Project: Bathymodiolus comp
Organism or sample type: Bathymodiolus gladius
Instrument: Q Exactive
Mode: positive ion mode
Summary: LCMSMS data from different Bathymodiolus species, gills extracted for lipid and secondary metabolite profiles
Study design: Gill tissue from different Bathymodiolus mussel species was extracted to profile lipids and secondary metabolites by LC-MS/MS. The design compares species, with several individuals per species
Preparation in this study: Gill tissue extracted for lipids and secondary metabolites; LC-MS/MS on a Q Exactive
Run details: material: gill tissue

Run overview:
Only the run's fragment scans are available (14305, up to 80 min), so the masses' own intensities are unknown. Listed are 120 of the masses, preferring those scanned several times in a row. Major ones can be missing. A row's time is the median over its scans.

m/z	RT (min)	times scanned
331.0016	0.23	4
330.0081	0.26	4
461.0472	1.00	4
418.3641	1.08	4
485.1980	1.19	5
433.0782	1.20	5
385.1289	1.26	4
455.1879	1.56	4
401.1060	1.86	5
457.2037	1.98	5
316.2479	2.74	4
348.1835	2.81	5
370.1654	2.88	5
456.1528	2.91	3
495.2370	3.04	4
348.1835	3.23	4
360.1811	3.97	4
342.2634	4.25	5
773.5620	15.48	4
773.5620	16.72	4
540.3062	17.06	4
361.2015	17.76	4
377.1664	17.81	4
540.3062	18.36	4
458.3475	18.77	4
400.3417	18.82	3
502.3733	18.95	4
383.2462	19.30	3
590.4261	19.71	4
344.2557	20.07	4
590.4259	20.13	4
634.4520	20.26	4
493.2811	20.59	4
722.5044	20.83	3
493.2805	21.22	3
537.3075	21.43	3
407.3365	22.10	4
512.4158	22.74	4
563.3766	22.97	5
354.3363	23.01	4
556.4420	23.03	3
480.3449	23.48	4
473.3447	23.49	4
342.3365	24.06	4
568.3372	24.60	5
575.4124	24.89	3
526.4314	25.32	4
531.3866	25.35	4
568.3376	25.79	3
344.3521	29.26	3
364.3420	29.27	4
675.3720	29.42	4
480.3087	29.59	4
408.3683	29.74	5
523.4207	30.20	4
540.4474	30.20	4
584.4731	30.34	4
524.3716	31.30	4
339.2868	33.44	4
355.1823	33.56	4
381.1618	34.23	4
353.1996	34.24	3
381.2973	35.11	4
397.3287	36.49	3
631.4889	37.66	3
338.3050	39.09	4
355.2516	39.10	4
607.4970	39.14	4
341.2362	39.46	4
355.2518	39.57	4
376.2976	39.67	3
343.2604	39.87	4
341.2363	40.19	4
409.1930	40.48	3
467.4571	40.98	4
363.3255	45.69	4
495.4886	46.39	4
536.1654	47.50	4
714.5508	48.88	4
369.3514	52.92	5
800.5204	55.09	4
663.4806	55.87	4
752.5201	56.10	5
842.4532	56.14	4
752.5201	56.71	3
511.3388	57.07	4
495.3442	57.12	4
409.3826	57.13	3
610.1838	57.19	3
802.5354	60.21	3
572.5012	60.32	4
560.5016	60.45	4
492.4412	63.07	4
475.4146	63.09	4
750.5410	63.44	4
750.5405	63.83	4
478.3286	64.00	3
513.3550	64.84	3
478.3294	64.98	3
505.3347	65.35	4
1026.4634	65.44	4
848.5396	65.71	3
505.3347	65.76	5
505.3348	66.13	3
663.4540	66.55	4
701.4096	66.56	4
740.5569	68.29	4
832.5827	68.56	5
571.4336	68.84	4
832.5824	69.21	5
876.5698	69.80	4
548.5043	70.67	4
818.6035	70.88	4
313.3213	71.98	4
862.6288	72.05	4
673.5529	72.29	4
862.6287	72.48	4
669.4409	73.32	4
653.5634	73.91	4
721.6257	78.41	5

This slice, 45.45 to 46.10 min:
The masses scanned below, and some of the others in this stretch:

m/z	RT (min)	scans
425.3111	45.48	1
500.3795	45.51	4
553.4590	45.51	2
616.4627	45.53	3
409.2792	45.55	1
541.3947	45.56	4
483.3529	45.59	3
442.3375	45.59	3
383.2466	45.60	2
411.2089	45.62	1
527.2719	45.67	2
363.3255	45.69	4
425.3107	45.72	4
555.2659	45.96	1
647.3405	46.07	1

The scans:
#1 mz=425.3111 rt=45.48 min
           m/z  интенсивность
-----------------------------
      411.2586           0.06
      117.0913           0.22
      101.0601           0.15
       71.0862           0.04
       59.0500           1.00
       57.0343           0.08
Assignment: [M+H]+ of C21H44O8: PPG (7), CC(O)COC(C)COC(C)COC(C)COC(C)COC(C)COC(C)CO, or an isomer much like it. Estimated probability 0.94.
Possible structures for C21H44O8 [M+H]+ (probability):
PPG (7), CC(O)COC(C)COC(C)COC(C)COC(C)COC(C)COC(C)CO, p=49%
something else, p=51%
Peaks:
57.0343 C3H5O+
59.0500 C3H7O+
101.0601 C5H9O2+
117.0913 C6H13O2+

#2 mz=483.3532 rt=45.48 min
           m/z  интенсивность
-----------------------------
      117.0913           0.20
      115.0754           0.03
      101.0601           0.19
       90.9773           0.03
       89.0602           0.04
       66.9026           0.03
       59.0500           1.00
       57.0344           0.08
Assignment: Neutral formula C24H50O9 ([M+H]+); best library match PPG (8), SMILES CC(O)COC(C)COC(C)COC(C)COC(C)COC(C)COC(C)COC(C)CO.
Peaks:
57.0344 C3H5O+
59.0500 C3H7O+
115.0754 C6H11O2+
117.0913 C6H13O2+

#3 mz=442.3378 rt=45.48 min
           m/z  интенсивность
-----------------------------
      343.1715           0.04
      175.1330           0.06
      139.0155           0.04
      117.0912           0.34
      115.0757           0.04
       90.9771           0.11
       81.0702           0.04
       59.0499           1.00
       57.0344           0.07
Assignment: [M+NH4]+ of C21H44O8: PPG (7), CC(O)COC(C)COC(C)COC(C)COC(C)COC(C)COC(C)CO, or an isomer much like it. Estimated probability 0.93. Class: Organooxygen compounds.
Possible structures for C21H44O8 [M+NH4]+ (probability):
PPG (7), CC(O)COC(C)COC(C)COC(C)COC(C)COC(C)COC(C)CO, p=34%
CC(O)COCC(C)OCC(C)OCC(C)OCC(C)OCC(C)OCC(C)O, p=6%
something else, p=60%
Peaks:
57.0344 C3H5O+
59.0499 C3H7O+
117.0912 C6H13O2+
175.1330 C9H19O3+

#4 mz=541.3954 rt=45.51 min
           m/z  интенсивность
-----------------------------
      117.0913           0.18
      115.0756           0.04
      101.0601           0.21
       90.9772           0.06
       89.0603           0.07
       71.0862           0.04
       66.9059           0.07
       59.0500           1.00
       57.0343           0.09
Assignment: [M+H]+ of C27H56O10: PPG (9), CC(O)COC(C)COC(C)COC(C)COC(C)COC(C)COC(C)COC(C)COC(C)CO, or an isomer much like it. Estimated probability 0.91.
Possible structures for C27H56O10 [M+H]+ (probability):
PPG (9), CC(O)COC(C)COC(C)COC(C)COC(C)COC(C)COC(C)COC(C)COC(C)CO, p=46%
something else, p=54%
Peaks:
57.0343 C3H5O+
59.0500 C3H7O+
89.0603 C4H9O2+
101.0601 C5H9O2+
115.0756 C6H11O2+
117.0913 C6H13O2+

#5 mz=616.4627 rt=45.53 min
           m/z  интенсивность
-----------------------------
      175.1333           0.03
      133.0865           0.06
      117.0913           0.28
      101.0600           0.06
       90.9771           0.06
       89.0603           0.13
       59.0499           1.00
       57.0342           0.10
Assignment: [M+NH4]+ of C30H62O11: PPG (10), CC(O)COC(C)COC(C)COC(C)COC(C)COC(C)COC(C)COC(C)COC(C)COC(C)CO, or an isomer much like it. Estimated probability 0.94.
Possible structures for C30H62O11 [M+NH4]+ (probability):
PPG (10), CC(O)COC(C)COC(C)COC(C)COC(C)COC(C)COC(C)COC(C)COC(C)COC(C)CO, p=29%
something else, p=71%
Peaks:
57.0342 C3H5O+
59.0499 C3H7O+
89.0603 C4H9O2+
101.0600 C5H9O2+
117.0913 C6H13O2+
133.0865 C6H13O3+

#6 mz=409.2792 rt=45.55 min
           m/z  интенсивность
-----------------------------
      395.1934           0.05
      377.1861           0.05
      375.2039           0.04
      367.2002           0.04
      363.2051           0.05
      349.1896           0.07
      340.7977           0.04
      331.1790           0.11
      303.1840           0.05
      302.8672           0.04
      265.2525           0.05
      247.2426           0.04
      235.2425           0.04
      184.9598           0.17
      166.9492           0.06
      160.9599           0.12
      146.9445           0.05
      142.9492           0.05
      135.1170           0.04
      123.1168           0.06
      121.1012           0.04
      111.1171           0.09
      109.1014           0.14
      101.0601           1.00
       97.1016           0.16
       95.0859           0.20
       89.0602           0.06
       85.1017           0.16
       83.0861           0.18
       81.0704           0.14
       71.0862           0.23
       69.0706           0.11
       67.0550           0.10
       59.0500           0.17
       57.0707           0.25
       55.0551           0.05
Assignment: Formula candidates: C20H41O8+, score 0.55. If right, neutral C20H40O8, [M+H]+. Assuming C20H41O8+: assigned ions: 265.2525 C18H33O+, 247.2426 C18H31+, 235.2425 C17H31+, 135.1170 C10H15+, 123.1168 C9H15+, 121.1012 C9H13+, 111.1171 C8H15+, 109.1014 C8H13+, 101.0601 C5H9O2+, 97.1016 C7H13+, 95.0859 C7H11+, 89.0602 C4H9O2+, 85.1017 C6H13+, 83.0861 C6H11+, 81.0704 C6H9+, 71.0862 C5H11+, 69.0706 C5H9+, 67.0550 C5H7+, 59.0500 C3H7O+, 57.0707 C4H9+, 55.0551 C4H7+.

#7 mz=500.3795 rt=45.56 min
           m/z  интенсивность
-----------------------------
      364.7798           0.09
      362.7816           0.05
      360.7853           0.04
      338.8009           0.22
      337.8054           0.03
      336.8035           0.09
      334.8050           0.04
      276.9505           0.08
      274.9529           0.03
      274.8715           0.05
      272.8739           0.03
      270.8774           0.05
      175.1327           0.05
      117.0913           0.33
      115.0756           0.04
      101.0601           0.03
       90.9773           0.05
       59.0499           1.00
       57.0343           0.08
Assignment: [M+NH4]+ of C24H50O9: PPG (8), CC(O)COC(C)COC(C)COC(C)COC(C)COC(C)COC(C)COC(C)CO, or an isomer much like it. Estimated probability 0.97.
Possible structures for C24H50O9 [M+NH4]+ (probability):
PPG (8), CC(O)COC(C)COC(C)COC(C)COC(C)COC(C)COC(C)COC(C)CO, p=36%
CC(O)COC(C)COC(C)COC(C)COCC(C)OCC(C)OCC(C)OCC(C)O, p=10%
something else, p=54%
Peaks:
57.0343 C3H5O+
59.0499 C3H7O+
117.0913 C6H13O2+
175.1327 C9H19O3+

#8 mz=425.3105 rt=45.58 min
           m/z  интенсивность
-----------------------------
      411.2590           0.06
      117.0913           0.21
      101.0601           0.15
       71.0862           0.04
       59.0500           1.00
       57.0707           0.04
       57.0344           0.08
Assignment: [M+H]+ of C21H44O8: PPG (7), CC(O)COC(C)COC(C)COC(C)COC(C)COC(C)COC(C)CO, or an isomer much like it. Estimated probability 0.93.
Possible structures for C21H44O8 [M+H]+ (probability):
PPG (7), CC(O)COC(C)COC(C)COC(C)COC(C)COC(C)COC(C)CO, p=48%
something else, p=52%
Peaks:
57.0344 C3H5O+
59.0500 C3H7O+
71.0862 C5H11+
101.0601 C5H9O2+
117.0913 C6H13O2+

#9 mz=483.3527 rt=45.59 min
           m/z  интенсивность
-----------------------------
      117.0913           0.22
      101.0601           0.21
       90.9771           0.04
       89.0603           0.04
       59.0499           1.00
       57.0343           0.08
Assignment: PPG (8), C24H50O9, [M+H]+, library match (level 2). SMILES C(C)(COC(C)COC(C)CO)OCC(C)OCC(C)OCC(C)OCC(C)OCC(C)O.
Peaks:
57.0343 C3H5O+
59.0499 C3H7O+
117.0913 C6H13O2+

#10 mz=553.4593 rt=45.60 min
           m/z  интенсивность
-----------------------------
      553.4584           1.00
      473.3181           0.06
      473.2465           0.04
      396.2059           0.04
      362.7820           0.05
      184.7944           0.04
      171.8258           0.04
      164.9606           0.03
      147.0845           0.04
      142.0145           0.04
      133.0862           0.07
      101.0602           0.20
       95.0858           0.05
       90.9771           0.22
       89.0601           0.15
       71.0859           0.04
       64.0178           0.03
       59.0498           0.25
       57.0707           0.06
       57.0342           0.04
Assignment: Low-mass fragments fit 133.0862 C6H13O3+, 101.0602 C5H9O2+, 95.0858 C7H11+, 89.0601 C4H9O2+, 71.0859 C5H11+, 59.0498 C3H7O+, 57.0342 C3H5O+. Possible markers: 133.0862 (polyethylene glycol unit), 89.0601 (polyethylene glycol unit).

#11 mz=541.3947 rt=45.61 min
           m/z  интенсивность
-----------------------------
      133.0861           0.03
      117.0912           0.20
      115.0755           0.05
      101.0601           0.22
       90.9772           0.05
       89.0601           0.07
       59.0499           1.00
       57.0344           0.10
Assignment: [M+H]+ of C27H56O10: PPG (9), CC(O)COC(C)COC(C)COC(C)COC(C)COC(C)COC(C)COC(C)COC(C)CO, or an isomer much like it. Estimated probability 0.92. Class: Organooxygen compounds.
Possible structures for C27H56O10 [M+H]+ (probability):
PPG (9), CC(O)COC(C)COC(C)COC(C)COC(C)COC(C)COC(C)COC(C)COC(C)CO, p=46%
something else, p=54%
Peaks:
57.0344 C3H5O+
59.0499 C3H7O+
89.0601 C4H9O2+
101.0601 C5H9O2+
115.0755 C6H11O2+
117.0912 C6H13O2+

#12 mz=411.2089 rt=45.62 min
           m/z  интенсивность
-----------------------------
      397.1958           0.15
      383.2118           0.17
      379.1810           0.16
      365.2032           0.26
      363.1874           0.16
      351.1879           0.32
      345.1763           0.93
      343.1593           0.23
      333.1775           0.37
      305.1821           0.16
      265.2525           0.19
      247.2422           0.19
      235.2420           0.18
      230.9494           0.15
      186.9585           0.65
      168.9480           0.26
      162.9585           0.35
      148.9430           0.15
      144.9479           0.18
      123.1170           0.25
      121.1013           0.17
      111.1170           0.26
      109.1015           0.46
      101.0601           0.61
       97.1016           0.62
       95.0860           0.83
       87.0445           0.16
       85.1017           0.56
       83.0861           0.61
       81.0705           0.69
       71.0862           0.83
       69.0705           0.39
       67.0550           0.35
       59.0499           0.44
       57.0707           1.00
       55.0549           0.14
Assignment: Mass differences fit C2H4O2 to 351.1879. Low-mass fragments fit 123.1170 C9H15+, 121.1013 C9H13+, 111.1170 C8H15+, 109.1015 C8H13+, 101.0601 C5H9O2+, 97.1016 C7H13+, 95.0860 C7H11+, 87.0445 C4H7O2+, 85.1017 C6H13+, 83.0861 C6H11+, 81.0705 C6H9+, 71.0862 C5H11+, 69.0705 C5H9+, 67.0550 C5H7+, 55.0549 C4H7+.

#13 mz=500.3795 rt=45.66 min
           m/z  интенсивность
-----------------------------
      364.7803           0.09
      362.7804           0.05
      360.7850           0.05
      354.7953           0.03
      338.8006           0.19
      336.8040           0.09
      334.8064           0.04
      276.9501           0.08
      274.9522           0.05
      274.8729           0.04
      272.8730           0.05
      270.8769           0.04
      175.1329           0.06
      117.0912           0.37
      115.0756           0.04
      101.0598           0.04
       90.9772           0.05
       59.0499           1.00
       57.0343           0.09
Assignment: [M+NH4]+ of C24H50O9: PPG (8), CC(O)COC(C)COC(C)COC(C)COC(C)COC(C)COC(C)COC(C)CO, or an isomer much like it. Estimated probability 0.97. Class: Organooxygen compounds.
Possible structures for C24H50O9 [M+NH4]+ (probability):
PPG (8), CC(O)COC(C)COC(C)COC(C)COC(C)COC(C)COC(C)COC(C)CO, p=36%
CC(O)COC(C)COC(C)COC(C)COCC(C)OCC(C)OCC(C)OCC(C)O, p=10%
something else, p=54%
Peaks:
57.0343 C3H5O+
59.0499 C3H7O+
115.0756 C6H11O2+
117.0912 C6H13O2+
175.1329 C9H19O3+

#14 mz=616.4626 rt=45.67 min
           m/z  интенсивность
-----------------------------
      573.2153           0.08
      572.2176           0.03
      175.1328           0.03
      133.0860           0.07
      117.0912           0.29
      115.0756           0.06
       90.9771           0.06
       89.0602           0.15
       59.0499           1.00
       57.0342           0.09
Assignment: [M+NH4]+ of C30H62O11: PPG (10), CC(O)COC(C)COC(C)COC(C)COC(C)COC(C)COC(C)COC(C)COC(C)COC(C)CO, or an isomer much like it. Estimated probability 0.94.
Possible structures for C30H62O11 [M+NH4]+ (probability):
PPG (10), CC(O)COC(C)COC(C)COC(C)COC(C)COC(C)COC(C)COC(C)COC(C)COC(C)CO, p=29%
something else, p=71%
Peaks:
57.0342 C3H5O+
59.0499 C3H7O+
89.0602 C4H9O2+
115.0756 C6H11O2+
117.0912 C6H13O2+
133.0860 C6H13O3+

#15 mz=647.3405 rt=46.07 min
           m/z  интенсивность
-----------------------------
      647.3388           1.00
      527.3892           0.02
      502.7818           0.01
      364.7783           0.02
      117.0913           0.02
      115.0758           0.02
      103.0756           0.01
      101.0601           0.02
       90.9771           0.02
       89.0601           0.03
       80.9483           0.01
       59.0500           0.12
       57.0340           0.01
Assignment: Low-mass fragments fit 117.0913 C6H13O2+, 115.0758 C6H11O2+, 103.0756 C5H11O2+, 101.0601 C5H9O2+, 89.0601 C4H9O2+, 57.0340 C3H5O+. Possible markers: 89.0601 (polyethylene glycol unit).

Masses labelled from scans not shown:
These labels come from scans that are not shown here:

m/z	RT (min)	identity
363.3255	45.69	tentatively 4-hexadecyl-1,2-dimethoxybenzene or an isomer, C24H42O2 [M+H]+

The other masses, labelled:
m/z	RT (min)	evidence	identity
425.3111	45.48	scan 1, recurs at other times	PPG (7) or an isomer, C21H44O8 [M+H]+, usually a lab contaminant (perhaps background, or a peak's tail)
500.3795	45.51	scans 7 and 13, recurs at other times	PPG (8) or an isomer, C24H50O9 [M+NH4]+, usually a lab contaminant (perhaps background, or a peak's tail)
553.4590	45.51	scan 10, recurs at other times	unknown (perhaps background, or a peak's tail)
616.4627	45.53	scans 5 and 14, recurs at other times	PPG (10) or an isomer, C30H62O11 [M+NH4]+, usually a lab contaminant (perhaps background, or a peak's tail)
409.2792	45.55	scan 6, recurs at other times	unknown (perhaps background, or a peak's tail)
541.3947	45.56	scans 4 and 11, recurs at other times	PPG (9) or an isomer, C27H56O10 [M+H]+, usually a lab contaminant (perhaps background, or a peak's tail)
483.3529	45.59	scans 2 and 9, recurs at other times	putatively PPG (8), C24H50O9 [M+H]+, usually a lab contaminant (perhaps background, or a peak's tail)
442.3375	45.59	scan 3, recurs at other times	PPG (7) or an isomer, C21H44O8 [M+NH4]+, usually a lab contaminant (perhaps background, or a peak's tail)
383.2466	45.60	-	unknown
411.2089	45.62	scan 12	unknown
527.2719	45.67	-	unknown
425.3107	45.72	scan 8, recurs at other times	PPG (7) or an isomer, C21H44O8 [M+H]+, usually a lab contaminant (perhaps background, or a peak's tail)
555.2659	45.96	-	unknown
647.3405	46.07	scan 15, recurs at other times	unknown (perhaps background, or a peak's tail)